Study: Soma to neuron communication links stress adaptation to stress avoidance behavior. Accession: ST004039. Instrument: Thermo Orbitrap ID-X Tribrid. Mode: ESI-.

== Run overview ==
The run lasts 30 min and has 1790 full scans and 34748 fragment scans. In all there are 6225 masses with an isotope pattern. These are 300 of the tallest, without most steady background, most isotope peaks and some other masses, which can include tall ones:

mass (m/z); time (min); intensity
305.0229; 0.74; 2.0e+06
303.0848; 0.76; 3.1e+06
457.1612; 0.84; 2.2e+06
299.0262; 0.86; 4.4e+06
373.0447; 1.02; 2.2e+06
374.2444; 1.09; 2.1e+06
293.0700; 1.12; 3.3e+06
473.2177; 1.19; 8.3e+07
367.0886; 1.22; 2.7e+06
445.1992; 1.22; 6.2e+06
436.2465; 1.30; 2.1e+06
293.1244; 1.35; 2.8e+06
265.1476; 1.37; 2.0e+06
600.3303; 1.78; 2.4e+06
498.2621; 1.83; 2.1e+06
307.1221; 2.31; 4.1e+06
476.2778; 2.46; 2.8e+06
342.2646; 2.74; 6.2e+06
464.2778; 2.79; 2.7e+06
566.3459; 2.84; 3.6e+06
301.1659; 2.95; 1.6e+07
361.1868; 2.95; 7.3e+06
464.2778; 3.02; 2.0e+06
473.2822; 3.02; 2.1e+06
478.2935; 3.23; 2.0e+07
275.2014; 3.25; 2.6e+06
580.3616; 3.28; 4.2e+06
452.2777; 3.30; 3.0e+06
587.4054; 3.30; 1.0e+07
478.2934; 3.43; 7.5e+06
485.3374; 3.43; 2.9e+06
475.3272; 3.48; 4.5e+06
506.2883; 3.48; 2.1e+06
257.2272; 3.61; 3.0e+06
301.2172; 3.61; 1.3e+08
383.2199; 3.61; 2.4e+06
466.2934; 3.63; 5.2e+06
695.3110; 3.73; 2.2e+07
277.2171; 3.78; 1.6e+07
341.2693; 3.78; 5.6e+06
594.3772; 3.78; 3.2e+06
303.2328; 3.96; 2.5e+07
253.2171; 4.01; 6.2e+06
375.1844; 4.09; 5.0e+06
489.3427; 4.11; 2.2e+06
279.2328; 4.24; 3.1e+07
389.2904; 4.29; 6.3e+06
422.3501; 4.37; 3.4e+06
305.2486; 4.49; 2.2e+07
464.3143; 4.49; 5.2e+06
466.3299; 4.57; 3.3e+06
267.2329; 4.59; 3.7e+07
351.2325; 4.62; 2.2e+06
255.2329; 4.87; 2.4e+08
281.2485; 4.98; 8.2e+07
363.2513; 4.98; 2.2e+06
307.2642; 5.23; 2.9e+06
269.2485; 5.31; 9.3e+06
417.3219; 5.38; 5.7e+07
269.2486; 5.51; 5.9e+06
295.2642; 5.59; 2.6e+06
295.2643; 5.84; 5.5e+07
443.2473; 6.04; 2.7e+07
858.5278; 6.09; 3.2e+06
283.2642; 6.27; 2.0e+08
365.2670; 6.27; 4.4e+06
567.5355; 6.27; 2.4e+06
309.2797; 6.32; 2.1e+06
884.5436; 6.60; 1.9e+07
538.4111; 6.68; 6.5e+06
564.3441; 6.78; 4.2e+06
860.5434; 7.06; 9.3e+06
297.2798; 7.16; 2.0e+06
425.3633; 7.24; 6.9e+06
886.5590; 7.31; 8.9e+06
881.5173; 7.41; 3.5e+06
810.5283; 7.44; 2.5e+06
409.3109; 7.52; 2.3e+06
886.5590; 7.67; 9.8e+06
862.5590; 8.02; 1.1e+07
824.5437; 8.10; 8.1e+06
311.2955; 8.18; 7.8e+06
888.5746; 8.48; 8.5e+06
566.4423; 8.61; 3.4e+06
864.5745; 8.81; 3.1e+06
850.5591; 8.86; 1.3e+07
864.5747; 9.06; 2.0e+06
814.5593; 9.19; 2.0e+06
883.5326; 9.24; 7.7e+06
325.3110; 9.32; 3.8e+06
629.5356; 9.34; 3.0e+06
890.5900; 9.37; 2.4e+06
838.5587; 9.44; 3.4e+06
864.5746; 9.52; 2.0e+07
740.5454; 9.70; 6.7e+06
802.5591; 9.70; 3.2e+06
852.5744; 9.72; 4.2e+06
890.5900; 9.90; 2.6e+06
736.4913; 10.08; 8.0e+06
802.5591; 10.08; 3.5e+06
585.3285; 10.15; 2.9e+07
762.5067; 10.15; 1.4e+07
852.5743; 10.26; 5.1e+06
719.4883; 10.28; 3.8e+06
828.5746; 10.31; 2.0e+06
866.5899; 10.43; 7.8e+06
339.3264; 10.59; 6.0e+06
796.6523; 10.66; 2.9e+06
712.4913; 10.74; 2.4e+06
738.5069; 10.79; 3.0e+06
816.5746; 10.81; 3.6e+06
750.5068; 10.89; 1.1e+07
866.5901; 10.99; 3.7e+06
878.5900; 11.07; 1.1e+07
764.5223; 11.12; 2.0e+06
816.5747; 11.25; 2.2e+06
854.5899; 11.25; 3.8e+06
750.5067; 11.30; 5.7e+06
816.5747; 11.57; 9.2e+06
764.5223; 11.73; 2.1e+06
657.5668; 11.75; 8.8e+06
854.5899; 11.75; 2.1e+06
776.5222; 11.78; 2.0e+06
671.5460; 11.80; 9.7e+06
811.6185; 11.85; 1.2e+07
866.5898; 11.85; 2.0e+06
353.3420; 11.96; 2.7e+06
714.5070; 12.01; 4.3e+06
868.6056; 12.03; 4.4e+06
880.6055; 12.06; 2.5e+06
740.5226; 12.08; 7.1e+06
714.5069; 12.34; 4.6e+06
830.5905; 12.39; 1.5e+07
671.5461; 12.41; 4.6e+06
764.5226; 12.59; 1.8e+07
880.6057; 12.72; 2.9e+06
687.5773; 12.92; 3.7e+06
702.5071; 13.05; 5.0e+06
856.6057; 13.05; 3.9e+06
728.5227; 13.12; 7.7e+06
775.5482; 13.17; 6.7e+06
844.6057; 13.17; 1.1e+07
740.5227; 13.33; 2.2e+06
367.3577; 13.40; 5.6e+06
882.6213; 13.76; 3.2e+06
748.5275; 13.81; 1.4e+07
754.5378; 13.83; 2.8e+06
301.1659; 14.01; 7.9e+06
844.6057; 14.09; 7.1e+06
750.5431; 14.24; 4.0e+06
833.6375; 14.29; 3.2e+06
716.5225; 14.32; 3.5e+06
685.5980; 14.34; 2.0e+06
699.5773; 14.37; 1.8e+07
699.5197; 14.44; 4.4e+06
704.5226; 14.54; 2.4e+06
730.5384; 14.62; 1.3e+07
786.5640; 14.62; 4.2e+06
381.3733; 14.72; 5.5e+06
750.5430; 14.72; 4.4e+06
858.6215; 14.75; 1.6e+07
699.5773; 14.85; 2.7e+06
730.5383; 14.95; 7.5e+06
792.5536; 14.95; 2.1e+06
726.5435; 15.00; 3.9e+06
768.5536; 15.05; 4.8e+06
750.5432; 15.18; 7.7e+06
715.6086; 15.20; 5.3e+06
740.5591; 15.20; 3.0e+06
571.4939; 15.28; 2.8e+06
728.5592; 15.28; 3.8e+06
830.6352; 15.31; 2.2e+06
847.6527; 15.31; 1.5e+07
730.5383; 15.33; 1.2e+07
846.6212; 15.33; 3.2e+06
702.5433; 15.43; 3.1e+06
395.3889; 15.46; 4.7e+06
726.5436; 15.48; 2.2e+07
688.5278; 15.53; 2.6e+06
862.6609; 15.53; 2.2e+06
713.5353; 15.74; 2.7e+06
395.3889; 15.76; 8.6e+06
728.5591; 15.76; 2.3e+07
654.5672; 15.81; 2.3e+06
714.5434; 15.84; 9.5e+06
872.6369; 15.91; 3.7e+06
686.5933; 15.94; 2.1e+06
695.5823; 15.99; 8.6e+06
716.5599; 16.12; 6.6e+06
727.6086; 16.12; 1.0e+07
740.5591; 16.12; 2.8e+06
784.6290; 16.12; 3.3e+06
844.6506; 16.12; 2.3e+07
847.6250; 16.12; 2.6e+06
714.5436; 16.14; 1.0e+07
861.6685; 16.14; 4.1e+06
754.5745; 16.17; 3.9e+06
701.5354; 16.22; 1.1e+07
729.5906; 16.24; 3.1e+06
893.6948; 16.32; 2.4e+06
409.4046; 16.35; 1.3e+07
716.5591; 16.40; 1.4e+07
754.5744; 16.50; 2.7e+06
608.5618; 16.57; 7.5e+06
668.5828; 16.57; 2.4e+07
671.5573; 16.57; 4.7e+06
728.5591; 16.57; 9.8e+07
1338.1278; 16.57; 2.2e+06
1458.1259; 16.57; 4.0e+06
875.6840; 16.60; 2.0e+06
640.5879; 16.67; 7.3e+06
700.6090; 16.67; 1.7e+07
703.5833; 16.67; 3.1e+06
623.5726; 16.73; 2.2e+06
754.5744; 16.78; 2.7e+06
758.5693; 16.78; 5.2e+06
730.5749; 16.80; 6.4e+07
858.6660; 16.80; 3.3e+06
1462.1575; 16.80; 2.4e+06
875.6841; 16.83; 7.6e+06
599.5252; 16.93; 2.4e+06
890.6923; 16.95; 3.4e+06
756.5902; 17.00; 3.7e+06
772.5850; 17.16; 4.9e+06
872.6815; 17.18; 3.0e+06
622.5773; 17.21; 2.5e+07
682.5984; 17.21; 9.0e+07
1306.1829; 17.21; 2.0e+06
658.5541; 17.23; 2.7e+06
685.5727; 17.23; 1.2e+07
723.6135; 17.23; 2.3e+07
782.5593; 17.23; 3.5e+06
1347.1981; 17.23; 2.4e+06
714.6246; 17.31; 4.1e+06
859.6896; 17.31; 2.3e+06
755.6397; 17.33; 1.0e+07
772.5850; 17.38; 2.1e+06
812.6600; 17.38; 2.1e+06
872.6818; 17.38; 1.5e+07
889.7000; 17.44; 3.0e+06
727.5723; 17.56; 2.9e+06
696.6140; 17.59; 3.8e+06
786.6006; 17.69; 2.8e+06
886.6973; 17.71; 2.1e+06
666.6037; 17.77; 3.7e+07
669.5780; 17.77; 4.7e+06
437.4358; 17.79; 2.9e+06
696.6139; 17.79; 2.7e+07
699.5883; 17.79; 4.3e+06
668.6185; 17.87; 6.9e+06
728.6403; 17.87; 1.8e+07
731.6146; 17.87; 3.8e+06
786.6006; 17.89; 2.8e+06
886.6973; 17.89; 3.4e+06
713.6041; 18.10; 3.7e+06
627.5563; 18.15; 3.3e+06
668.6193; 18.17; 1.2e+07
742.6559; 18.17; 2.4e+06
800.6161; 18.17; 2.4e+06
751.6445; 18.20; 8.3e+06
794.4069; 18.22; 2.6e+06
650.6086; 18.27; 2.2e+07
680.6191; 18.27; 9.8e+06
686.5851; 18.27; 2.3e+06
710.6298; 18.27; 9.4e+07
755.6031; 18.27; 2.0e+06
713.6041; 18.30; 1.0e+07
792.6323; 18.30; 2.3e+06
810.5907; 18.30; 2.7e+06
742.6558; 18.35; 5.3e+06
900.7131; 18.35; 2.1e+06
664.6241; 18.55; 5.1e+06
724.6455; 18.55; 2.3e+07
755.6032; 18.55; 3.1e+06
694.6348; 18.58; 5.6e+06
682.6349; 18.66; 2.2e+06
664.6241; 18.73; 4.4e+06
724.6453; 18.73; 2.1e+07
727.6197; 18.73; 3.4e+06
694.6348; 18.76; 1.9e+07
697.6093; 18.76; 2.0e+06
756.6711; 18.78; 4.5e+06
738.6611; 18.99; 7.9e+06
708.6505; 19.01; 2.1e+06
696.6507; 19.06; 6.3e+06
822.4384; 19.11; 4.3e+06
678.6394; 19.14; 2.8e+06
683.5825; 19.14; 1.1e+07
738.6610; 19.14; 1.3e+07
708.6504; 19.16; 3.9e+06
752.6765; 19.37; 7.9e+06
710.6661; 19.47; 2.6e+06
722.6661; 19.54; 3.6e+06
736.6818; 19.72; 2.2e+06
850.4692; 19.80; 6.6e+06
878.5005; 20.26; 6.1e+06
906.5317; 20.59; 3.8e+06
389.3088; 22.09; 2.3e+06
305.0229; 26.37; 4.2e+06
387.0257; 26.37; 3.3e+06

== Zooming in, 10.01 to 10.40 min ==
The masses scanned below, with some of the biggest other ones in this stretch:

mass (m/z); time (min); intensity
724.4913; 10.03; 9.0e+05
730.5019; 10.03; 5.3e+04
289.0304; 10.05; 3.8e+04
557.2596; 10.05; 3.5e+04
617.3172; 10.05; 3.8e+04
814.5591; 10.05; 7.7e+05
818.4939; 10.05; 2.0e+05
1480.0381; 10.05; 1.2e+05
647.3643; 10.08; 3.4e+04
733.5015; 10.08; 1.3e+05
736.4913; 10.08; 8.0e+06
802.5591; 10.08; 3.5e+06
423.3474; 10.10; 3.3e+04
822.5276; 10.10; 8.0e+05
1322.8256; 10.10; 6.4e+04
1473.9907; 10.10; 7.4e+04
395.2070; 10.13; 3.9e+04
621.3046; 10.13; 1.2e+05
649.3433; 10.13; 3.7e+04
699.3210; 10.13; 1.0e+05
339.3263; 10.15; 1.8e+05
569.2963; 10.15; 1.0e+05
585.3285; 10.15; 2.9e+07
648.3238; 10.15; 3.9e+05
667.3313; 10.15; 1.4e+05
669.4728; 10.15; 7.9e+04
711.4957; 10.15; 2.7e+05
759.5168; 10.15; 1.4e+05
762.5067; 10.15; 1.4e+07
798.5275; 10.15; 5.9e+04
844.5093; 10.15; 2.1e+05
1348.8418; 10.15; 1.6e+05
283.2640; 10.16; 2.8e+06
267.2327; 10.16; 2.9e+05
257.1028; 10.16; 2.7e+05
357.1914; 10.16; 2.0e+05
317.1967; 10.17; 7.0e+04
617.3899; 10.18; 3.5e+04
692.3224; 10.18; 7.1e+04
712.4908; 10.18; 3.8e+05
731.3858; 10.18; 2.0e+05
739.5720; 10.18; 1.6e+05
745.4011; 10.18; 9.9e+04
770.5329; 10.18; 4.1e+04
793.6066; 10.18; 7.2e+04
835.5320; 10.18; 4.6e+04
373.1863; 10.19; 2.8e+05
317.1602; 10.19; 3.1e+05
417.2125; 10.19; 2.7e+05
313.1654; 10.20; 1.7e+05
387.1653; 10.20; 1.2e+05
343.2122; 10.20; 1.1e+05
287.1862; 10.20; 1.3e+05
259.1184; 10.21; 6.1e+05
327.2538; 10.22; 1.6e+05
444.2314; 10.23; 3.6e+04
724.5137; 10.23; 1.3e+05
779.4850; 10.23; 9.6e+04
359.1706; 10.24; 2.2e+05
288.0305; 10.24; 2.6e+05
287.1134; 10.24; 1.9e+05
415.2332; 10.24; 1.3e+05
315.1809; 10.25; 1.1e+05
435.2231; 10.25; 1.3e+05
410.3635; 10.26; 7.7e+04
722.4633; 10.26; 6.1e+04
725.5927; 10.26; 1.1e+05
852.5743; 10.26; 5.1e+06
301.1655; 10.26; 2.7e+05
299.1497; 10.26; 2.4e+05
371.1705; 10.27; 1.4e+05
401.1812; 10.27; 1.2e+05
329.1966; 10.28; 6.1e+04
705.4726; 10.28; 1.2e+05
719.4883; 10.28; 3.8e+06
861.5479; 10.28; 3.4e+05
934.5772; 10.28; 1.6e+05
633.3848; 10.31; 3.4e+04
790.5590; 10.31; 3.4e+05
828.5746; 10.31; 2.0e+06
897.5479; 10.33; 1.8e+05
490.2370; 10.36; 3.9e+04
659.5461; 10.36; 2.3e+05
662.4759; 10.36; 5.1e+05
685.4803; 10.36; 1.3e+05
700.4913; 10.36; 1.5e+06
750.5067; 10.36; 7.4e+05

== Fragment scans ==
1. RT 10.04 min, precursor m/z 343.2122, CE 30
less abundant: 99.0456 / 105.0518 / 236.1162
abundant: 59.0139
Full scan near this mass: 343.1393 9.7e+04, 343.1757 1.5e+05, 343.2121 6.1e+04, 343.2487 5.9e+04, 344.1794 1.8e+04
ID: The ion is C18H31O6-. Estimated probability 0.93.
Assigned peaks: 99.0456: C5H7O2-; 59.0139: C2H3O2-

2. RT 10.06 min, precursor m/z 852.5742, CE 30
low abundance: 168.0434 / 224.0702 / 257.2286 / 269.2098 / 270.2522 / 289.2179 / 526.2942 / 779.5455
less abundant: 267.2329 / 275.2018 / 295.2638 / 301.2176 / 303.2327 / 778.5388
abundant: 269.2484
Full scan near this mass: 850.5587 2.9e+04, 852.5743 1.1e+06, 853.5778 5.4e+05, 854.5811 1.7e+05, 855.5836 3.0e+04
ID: [M+CH3COO]- of PC 37:5, C45H80NO8P (rule-based lipid annotation). Only the total of carbons and double bonds is known.
Assigned peaks: 778.5388: C44H77NO8P- loss of C3H6O2; 303.2327: C20H31O2-; 301.2176: C20H29O2-; 295.2638: C19H35O2-; 289.2179: C19H29O2-; 275.2018: C18H27O2-; 269.2484: C17H33O2-; 267.2329: C17H31O2-; 168.0434: C4H11NO4P-

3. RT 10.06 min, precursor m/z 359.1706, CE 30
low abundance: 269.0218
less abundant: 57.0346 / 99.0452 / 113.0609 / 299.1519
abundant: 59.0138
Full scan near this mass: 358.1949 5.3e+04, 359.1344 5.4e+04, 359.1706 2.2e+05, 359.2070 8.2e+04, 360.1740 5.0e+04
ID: The ion is C17H27O8-. Estimated probability 0.99.
Assigned peaks: 113.0609: C6H9O2-; 99.0452: C5H7O2-; 59.0138: C2H3O2-; 57.0346: C3H5O-

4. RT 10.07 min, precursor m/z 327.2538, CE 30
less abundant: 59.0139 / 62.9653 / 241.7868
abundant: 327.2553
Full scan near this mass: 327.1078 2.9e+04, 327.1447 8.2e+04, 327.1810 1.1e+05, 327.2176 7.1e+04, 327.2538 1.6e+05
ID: The ion is C19H35O4-. Estimated probability 0.92.
Assigned peaks: 327.2553: C19H35O4- (precursor); 59.0139: C2H3O2-

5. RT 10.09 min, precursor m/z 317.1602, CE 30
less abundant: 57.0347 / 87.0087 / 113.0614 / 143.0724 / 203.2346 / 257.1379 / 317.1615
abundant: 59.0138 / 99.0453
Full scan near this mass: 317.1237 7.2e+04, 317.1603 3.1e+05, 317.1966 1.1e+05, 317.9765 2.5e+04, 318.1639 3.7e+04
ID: The ion is C15H25O7-. Estimated probability 0.92.
Assigned peaks: 317.1615: C15H25O7- (precursor); 113.0614: C6H9O2-; 99.0453: C5H7O2-; 87.0087: C3H3O3-; 59.0138: C2H3O2-; 57.0347: C3H5O-

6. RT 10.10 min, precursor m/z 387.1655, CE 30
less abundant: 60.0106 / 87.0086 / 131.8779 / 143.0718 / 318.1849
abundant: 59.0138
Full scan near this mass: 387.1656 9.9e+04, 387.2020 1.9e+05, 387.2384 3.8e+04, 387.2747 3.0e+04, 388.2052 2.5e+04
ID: The ion is C18H27O9-. Estimated probability 0.99.
Assigned peaks: 143.0718: C7H11O3-; 87.0086: C3H3O3-; 59.0138: C2H3O2-

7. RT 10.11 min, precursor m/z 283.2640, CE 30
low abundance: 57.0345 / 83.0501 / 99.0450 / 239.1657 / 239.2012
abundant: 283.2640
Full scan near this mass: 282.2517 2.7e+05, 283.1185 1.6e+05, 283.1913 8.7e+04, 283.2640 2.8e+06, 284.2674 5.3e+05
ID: The ion is C18H35O2-. Possibly formed in the source. Estimated probability 1.00.
Assigned peaks: 283.2640: C18H35O2- (precursor); 239.2012: C15H27O2- loss of C3H8; 99.0450: C5H7O2- loss of C13H28; 83.0501: C5H7O-; 57.0345: C3H5O-

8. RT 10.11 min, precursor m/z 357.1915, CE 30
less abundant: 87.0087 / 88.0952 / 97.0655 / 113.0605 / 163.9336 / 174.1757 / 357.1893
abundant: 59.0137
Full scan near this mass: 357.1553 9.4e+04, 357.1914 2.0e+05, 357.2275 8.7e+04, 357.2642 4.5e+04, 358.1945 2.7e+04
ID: The ion is C18H29O7-. Estimated probability 0.99.
Assigned peaks: 357.1893: C18H29O7- (precursor); 113.0605: C6H9O2-; 97.0655: C6H9O-; 87.0087: C3H3O3-; 59.0137: C2H3O2-

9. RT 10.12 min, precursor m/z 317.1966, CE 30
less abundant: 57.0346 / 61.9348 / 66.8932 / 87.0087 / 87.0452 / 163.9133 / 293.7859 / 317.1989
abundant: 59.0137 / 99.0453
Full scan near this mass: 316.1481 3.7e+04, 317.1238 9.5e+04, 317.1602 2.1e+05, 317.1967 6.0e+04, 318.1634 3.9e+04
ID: The ion is C16H29O6-. Estimated probability 0.98.
Assigned peaks: 317.1989: C16H29O6- (precursor); 99.0453: C5H7O2-; 87.0452: C4H7O2-; 87.0087: C3H3O3-; 59.0137: C2H3O2-; 57.0346: C3H5O-

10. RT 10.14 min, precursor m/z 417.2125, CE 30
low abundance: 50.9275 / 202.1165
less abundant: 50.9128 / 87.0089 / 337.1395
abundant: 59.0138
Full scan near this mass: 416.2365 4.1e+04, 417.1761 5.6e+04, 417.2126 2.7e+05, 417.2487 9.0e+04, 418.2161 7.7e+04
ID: Ion formula probably C20H33O9-. Estimated probability 0.66.
Assigned peaks: 87.0089: C3H3O3-; 59.0138: C2H3O2-

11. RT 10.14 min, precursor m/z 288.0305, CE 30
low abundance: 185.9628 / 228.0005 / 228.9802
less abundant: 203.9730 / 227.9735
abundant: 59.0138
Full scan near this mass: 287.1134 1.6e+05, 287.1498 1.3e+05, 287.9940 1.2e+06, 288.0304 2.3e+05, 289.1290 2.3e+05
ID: Formula candidates: C11H12Cl2N3O2- 0.75. The first would be C11H13Cl2N3O2 as [M-H]-. Under C11H12Cl2N3O2-: fragment formulas: 227.9735 C8H4Cl2N3O-, 203.9730 C6H4Cl2N3O-, 185.9628 C6H2Cl2N3-, 59.0138 C2H3O2-. The spectrum may be mixed.

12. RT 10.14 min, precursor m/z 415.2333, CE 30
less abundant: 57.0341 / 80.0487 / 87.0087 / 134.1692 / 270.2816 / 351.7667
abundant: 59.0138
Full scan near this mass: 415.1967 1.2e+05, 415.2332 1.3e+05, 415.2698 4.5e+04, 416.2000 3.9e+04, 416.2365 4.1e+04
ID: The ion is C21H35O8-. Estimated probability 0.99.
Assigned peaks: 87.0087: C3H3O3-; 59.0138: C2H3O2-; 57.0341: C3H5O-

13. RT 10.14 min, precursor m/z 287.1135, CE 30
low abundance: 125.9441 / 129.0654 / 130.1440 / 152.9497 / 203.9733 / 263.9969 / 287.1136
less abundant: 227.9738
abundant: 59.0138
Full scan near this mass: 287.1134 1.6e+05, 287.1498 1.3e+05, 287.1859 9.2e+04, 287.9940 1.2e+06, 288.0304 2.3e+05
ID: Ion formula probably C13H19O7-. This ion alone may not settle the call. Estimated probability 0.58. The spectrum may be mixed.
Assigned peaks: 287.1136: C13H19O7- (precursor); 59.0138: C2H3O2-

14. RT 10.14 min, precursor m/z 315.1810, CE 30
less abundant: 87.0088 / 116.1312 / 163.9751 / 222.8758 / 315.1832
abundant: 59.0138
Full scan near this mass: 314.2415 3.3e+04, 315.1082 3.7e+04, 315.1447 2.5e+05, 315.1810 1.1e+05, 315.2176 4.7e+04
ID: Ion formula probably C16H27O6-. Estimated probability 0.85. The spectrum may be mixed.
Assigned peaks: 315.1832: C16H27O6- (precursor); 87.0088: C3H3O3-; 59.0138: C2H3O2-

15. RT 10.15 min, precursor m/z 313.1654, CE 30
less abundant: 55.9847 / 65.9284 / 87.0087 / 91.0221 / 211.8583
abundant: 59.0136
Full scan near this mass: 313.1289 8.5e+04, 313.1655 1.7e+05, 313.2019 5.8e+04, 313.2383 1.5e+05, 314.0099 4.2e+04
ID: The ion is C16H25O6-. This scan alone may not settle the call. Estimated probability 0.90. The spectrum may be mixed.
Assigned peaks: 87.0087: C3H3O3-; 59.0136: C2H3O2-

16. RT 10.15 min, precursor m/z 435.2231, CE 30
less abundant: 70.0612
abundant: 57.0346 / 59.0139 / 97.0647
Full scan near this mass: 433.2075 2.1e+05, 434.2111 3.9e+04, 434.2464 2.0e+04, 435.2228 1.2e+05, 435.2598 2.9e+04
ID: Ion formula probably C20H35O10-. This scan alone may not settle the call. Estimated probability 0.83.
Assigned peaks: 59.0139: C2H3O2-; 57.0346: C3H5O-

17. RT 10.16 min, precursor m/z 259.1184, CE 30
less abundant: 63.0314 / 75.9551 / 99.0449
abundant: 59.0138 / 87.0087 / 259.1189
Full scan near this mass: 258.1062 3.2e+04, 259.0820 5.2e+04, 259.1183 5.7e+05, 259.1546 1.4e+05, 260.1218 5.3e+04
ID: The ion is C12H19O6-. Estimated probability 0.97.
Chance of each structure for C12H20O6 [M-H]-: 8-[(2S,4S)-2,4-dihydroxy-3-oxooxolan-2-yl]octanoic acid, O=C(O)CCCCCCCC1(O)OCC(O)C1=O: 0.09; 2,4-dihydroxy-2,4-dimethyl-3,5-dioxodecanoic acid, CCCCCC(=O)C(C)(O)C(=O)C(C)(O)C(=O)O: 0.04; none of these: 0.87
Assigned peaks: 259.1189: C12H19O6- (precursor); 99.0449: C5H7O2- loss of C7H12O4; 87.0087: C3H3O3- loss of C9H16O3; 59.0138: C2H3O2-

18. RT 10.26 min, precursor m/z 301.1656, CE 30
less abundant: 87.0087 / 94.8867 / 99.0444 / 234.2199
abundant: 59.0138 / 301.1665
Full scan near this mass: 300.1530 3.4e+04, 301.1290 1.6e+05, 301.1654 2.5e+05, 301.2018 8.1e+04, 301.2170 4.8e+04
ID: The ion is C15H25O6-. Estimated probability 0.92.
Assigned peaks: 301.1665: C15H25O6- (precursor); 99.0444: C5H7O2-; 87.0087: C3H3O3-; 59.0138: C2H3O2-

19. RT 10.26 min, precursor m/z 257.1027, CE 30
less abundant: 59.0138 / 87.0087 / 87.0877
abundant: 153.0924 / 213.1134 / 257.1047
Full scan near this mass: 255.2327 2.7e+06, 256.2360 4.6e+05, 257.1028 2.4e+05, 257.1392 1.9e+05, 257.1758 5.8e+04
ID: The ion is C12H17O6-. Estimated probability 0.99.
Chance of each structure for C12H18O6 [M-H]-: Hexylitaconic acid E, C=C(C(=O)O)C(CCCCCOC(C)=O)C(=O)O: 0.09; 2,6-diacetyl-3-methylheptanedioic acid, CC(=O)C(CCC(C)C(C(C)=O)C(=O)O)C(=O)O: 0.06; none of these: 0.85
Assigned peaks: 257.1047: C12H17O6- (precursor); 213.1134: C11H17O4- loss of CO2; 153.0924: C9H13O2- loss of C3H4O4; 87.0087: C3H3O3- loss of C9H14O3; 59.0138: C2H3O2- loss of C10H14O4

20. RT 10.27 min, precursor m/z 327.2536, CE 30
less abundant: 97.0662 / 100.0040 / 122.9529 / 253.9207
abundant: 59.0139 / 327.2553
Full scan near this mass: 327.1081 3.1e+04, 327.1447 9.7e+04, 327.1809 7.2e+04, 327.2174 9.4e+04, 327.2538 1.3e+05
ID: The ion is C19H35O4-. Estimated probability 0.99.
Assigned peaks: 327.2553: C19H35O4- (precursor); 97.0662: C6H9O-; 59.0139: C2H3O2-

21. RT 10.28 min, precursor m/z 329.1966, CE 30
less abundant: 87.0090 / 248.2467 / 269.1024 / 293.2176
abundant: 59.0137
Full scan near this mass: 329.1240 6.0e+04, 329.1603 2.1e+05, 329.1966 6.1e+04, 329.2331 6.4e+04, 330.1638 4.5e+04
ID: The ion is C17H29O6-. Estimated probability 0.96.
Assigned peaks: 87.0090: C3H3O3-; 59.0137: C2H3O2-

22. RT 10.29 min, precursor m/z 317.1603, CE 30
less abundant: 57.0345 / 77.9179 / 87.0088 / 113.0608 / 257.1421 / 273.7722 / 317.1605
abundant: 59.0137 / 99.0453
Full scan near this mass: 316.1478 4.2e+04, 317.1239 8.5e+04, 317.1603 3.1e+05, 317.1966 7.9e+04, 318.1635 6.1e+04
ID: The ion is C15H25O7-. Estimated probability 0.92.
Assigned peaks: 317.1605: C15H25O7- (precursor); 113.0608: C6H9O2-; 99.0453: C5H7O2-; 87.0088: C3H3O3-; 59.0137: C2H3O2-; 57.0345: C3H5O-

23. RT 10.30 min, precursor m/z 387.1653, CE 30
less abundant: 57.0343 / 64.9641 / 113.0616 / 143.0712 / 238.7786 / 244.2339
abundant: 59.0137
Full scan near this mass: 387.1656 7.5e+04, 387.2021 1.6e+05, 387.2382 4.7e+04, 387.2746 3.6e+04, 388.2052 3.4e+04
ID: The ion is C18H27O9-. Estimated probability 0.98.
Assigned peaks: 143.0712: C7H11O3-; 113.0616: C6H9O2-; 59.0137: C2H3O2-; 57.0343: C3H5O-

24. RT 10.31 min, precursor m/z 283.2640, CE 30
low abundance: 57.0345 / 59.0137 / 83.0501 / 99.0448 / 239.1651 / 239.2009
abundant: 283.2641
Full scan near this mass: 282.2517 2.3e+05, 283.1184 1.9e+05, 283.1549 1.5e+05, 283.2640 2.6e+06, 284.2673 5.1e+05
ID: Ion C18H35O2-, likely [M-H]- of C18H36O2; structure open. Estimated probability 0.97.
Assigned peaks: 283.2641: C18H35O2- (precursor); 239.2009: C15H27O2- loss of C3H8; 99.0448: C5H7O2- loss of C13H28; 83.0501: C5H7O-; 59.0137: C2H3O2-; 57.0345: C3H5O-

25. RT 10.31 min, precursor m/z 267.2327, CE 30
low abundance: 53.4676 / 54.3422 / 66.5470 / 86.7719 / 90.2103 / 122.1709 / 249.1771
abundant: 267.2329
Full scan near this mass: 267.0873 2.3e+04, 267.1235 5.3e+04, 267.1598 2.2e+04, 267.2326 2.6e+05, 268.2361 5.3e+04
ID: The ion is C17H31O2-. This scan alone may not settle the call.

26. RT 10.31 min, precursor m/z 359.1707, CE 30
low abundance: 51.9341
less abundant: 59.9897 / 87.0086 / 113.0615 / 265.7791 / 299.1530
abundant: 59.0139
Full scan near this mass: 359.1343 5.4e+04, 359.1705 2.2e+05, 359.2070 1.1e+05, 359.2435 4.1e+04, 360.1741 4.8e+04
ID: The ion is C17H27O8-. Estimated probability 0.98.
Assigned peaks: 113.0615: C6H9O2-; 87.0086: C3H3O3-; 59.0139: C2H3O2-

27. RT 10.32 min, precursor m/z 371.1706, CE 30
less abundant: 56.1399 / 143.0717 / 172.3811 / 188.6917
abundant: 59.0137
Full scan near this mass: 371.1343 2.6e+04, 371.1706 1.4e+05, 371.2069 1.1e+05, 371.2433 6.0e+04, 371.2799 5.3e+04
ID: The ion is C18H27O8-. This scan alone may not settle the call. Estimated probability 0.97. The spectrum may be mixed.
Assigned peaks: 143.0717: C7H11O3-; 59.0137: C2H3O2-

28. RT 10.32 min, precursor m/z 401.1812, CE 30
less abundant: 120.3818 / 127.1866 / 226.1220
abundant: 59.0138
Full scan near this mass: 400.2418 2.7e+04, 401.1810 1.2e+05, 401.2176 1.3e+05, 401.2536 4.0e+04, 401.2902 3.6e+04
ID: The ion is C19H29O9-. This scan alone may not settle the call. Estimated probability 0.94. The spectrum may be mixed.
Assigned peaks: 59.0138: C2H3O2-

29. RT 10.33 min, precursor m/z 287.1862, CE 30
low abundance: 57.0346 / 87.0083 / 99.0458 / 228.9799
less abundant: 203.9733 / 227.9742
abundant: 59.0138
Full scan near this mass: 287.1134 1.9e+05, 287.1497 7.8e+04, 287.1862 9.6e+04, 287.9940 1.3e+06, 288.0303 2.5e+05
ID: Ion formula probably C15H27O5-. This ion alone may not settle the call. Estimated probability 0.82. The spectrum may be mixed.
Assigned peaks: 87.0083: C3H3O3-; 59.0138: C2H3O2-

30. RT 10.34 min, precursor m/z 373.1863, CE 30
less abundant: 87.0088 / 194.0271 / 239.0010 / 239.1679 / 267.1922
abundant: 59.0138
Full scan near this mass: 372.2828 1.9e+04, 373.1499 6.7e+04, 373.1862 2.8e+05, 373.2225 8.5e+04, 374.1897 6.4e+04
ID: Ion formula probably C18H29O8-. Estimated probability 0.65.
Assigned peaks: 87.0088: C3H3O3-; 59.0138: C2H3O2-

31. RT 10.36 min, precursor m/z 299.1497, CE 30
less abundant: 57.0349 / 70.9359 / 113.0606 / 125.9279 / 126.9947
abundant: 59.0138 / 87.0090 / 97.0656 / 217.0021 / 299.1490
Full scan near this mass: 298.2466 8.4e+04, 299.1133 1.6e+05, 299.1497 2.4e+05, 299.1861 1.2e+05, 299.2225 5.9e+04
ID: The ion is C15H23O6-. This scan alone may not settle the call. Estimated probability 0.96. The spectrum may be mixed.
Assigned peaks: 299.1490: C15H23O6- (precursor); 113.0606: C6H9O2- loss of C9H14O4; 97.0656: C6H9O-; 87.0090: C3H3O3-; 59.0138: C2H3O2-; 57.0349: C3H5O-

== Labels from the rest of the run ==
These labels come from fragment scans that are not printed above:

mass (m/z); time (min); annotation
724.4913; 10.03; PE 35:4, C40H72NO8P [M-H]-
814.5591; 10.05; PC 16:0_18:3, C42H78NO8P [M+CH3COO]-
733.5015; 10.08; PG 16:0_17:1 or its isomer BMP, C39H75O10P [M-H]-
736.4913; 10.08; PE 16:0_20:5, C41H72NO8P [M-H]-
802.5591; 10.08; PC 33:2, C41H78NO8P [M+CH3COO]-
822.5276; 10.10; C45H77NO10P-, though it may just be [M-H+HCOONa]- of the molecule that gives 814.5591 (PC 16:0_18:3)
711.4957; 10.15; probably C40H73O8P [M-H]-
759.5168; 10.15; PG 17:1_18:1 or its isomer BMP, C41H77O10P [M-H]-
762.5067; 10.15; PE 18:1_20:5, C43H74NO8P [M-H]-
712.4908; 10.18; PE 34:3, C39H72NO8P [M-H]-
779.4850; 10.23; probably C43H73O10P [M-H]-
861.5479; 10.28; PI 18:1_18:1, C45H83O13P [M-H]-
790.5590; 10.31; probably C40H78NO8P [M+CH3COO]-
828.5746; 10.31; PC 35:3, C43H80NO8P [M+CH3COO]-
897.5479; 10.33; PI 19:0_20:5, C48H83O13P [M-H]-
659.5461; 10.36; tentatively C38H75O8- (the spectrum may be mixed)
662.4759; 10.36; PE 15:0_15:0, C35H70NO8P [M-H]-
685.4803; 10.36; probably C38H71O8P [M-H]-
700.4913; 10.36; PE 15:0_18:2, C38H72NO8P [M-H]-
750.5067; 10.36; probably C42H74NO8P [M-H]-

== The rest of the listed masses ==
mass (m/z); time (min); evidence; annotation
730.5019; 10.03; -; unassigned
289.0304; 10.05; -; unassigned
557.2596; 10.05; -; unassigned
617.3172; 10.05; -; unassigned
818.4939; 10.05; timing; probably [M-H+CH3COONa]- of the molecule that gives 736.4913 (PE 16:0_20:5)
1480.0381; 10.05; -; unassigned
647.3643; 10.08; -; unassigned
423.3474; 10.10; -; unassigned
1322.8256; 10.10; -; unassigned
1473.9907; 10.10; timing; probably [2M-H]- of the molecule that gives 736.4913 (PE 16:0_20:5)
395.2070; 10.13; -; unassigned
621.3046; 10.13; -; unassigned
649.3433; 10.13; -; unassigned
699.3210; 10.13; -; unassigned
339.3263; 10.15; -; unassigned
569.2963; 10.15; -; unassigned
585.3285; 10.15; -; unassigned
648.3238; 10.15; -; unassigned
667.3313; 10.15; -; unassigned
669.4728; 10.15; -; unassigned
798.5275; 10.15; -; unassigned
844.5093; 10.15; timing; probably [M-H+CH3COONa]- of the molecule that gives 762.5067 (PE 18:1_20:5)
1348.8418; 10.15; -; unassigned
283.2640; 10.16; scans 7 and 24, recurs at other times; probably C18H36O2 [M-H]- (perhaps background, or a peak's tail)
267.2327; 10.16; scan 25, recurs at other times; probably C17H31O2- (perhaps background, or a peak's tail)
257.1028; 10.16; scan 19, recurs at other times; C12H17O6- (perhaps background, or a peak's tail)
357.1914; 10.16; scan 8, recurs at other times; C18H29O7- (perhaps background, or a peak's tail)
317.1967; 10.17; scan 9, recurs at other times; C16H29O6- (perhaps background, or a peak's tail)
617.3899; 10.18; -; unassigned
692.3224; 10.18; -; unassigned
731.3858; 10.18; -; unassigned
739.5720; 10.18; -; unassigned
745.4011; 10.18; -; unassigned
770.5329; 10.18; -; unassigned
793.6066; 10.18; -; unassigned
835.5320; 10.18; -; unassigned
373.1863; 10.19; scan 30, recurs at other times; tentatively C18H29O8- (perhaps background, or a peak's tail)
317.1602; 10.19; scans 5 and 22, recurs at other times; C15H25O7- (perhaps background, or a peak's tail)
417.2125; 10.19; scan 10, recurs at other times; tentatively C20H33O9- (perhaps background, or a peak's tail)
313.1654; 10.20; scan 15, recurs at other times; probably C16H25O6- (the spectrum may be mixed) (perhaps background, or a peak's tail)
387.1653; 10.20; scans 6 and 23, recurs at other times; C18H27O9- (perhaps background, or a peak's tail)
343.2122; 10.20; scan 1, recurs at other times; C18H31O6- (perhaps background, or a peak's tail)
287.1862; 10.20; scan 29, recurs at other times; tentatively C15H27O5- (the spectrum may be mixed) (perhaps background, or a peak's tail)
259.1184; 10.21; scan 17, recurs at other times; C12H19O6- (perhaps background, or a peak's tail)
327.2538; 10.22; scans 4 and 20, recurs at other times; C19H35O4- (perhaps background, or a peak's tail)
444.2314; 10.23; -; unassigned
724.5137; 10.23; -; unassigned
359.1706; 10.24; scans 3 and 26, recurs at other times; C17H27O8- (perhaps background, or a peak's tail)
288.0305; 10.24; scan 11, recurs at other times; unassigned (perhaps background, or a peak's tail)
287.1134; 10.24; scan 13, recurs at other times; tentatively C13H19O7- (the spectrum may be mixed) (perhaps background, or a peak's tail)
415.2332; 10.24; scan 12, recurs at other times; C21H35O8- (perhaps background, or a peak's tail)
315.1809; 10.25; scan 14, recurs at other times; tentatively C16H27O6- (the spectrum may be mixed) (perhaps background, or a peak's tail)
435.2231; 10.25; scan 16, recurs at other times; tentatively C20H35O10- (perhaps background, or a peak's tail)
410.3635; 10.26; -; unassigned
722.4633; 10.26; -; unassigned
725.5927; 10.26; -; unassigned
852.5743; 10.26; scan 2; PC 37:5, C45H80NO8P [M+CH3COO]-
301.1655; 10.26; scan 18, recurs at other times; C15H25O6- (perhaps background, or a peak's tail)
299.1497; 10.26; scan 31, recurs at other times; probably C15H23O6- (the spectrum may be mixed) (perhaps background, or a peak's tail)
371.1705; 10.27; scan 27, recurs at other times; probably C18H27O8- (the spectrum may be mixed) (perhaps background, or a peak's tail)
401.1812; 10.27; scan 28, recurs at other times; probably C19H29O9- (the spectrum may be mixed) (perhaps background, or a peak's tail)
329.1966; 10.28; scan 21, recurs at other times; C17H29O6- (perhaps background, or a peak's tail)
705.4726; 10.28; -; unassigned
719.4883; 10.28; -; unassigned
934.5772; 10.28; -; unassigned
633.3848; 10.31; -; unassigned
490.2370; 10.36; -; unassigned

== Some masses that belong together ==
- At 10.08 min, 3 masses probably come from one molecule, PE 16:0_20:5 (C41H72NO8P): 736.4913 [M-H]-, 818.4939 [M-H+CH3COONa]- and 1473.9907 [2M-H]-.
- At 10.15 min, 2 masses probably come from one molecule, PE 18:1_20:5 (C43H74NO8P): 762.5067 [M-H]- and 844.5093 [M-H+CH3COONa]-.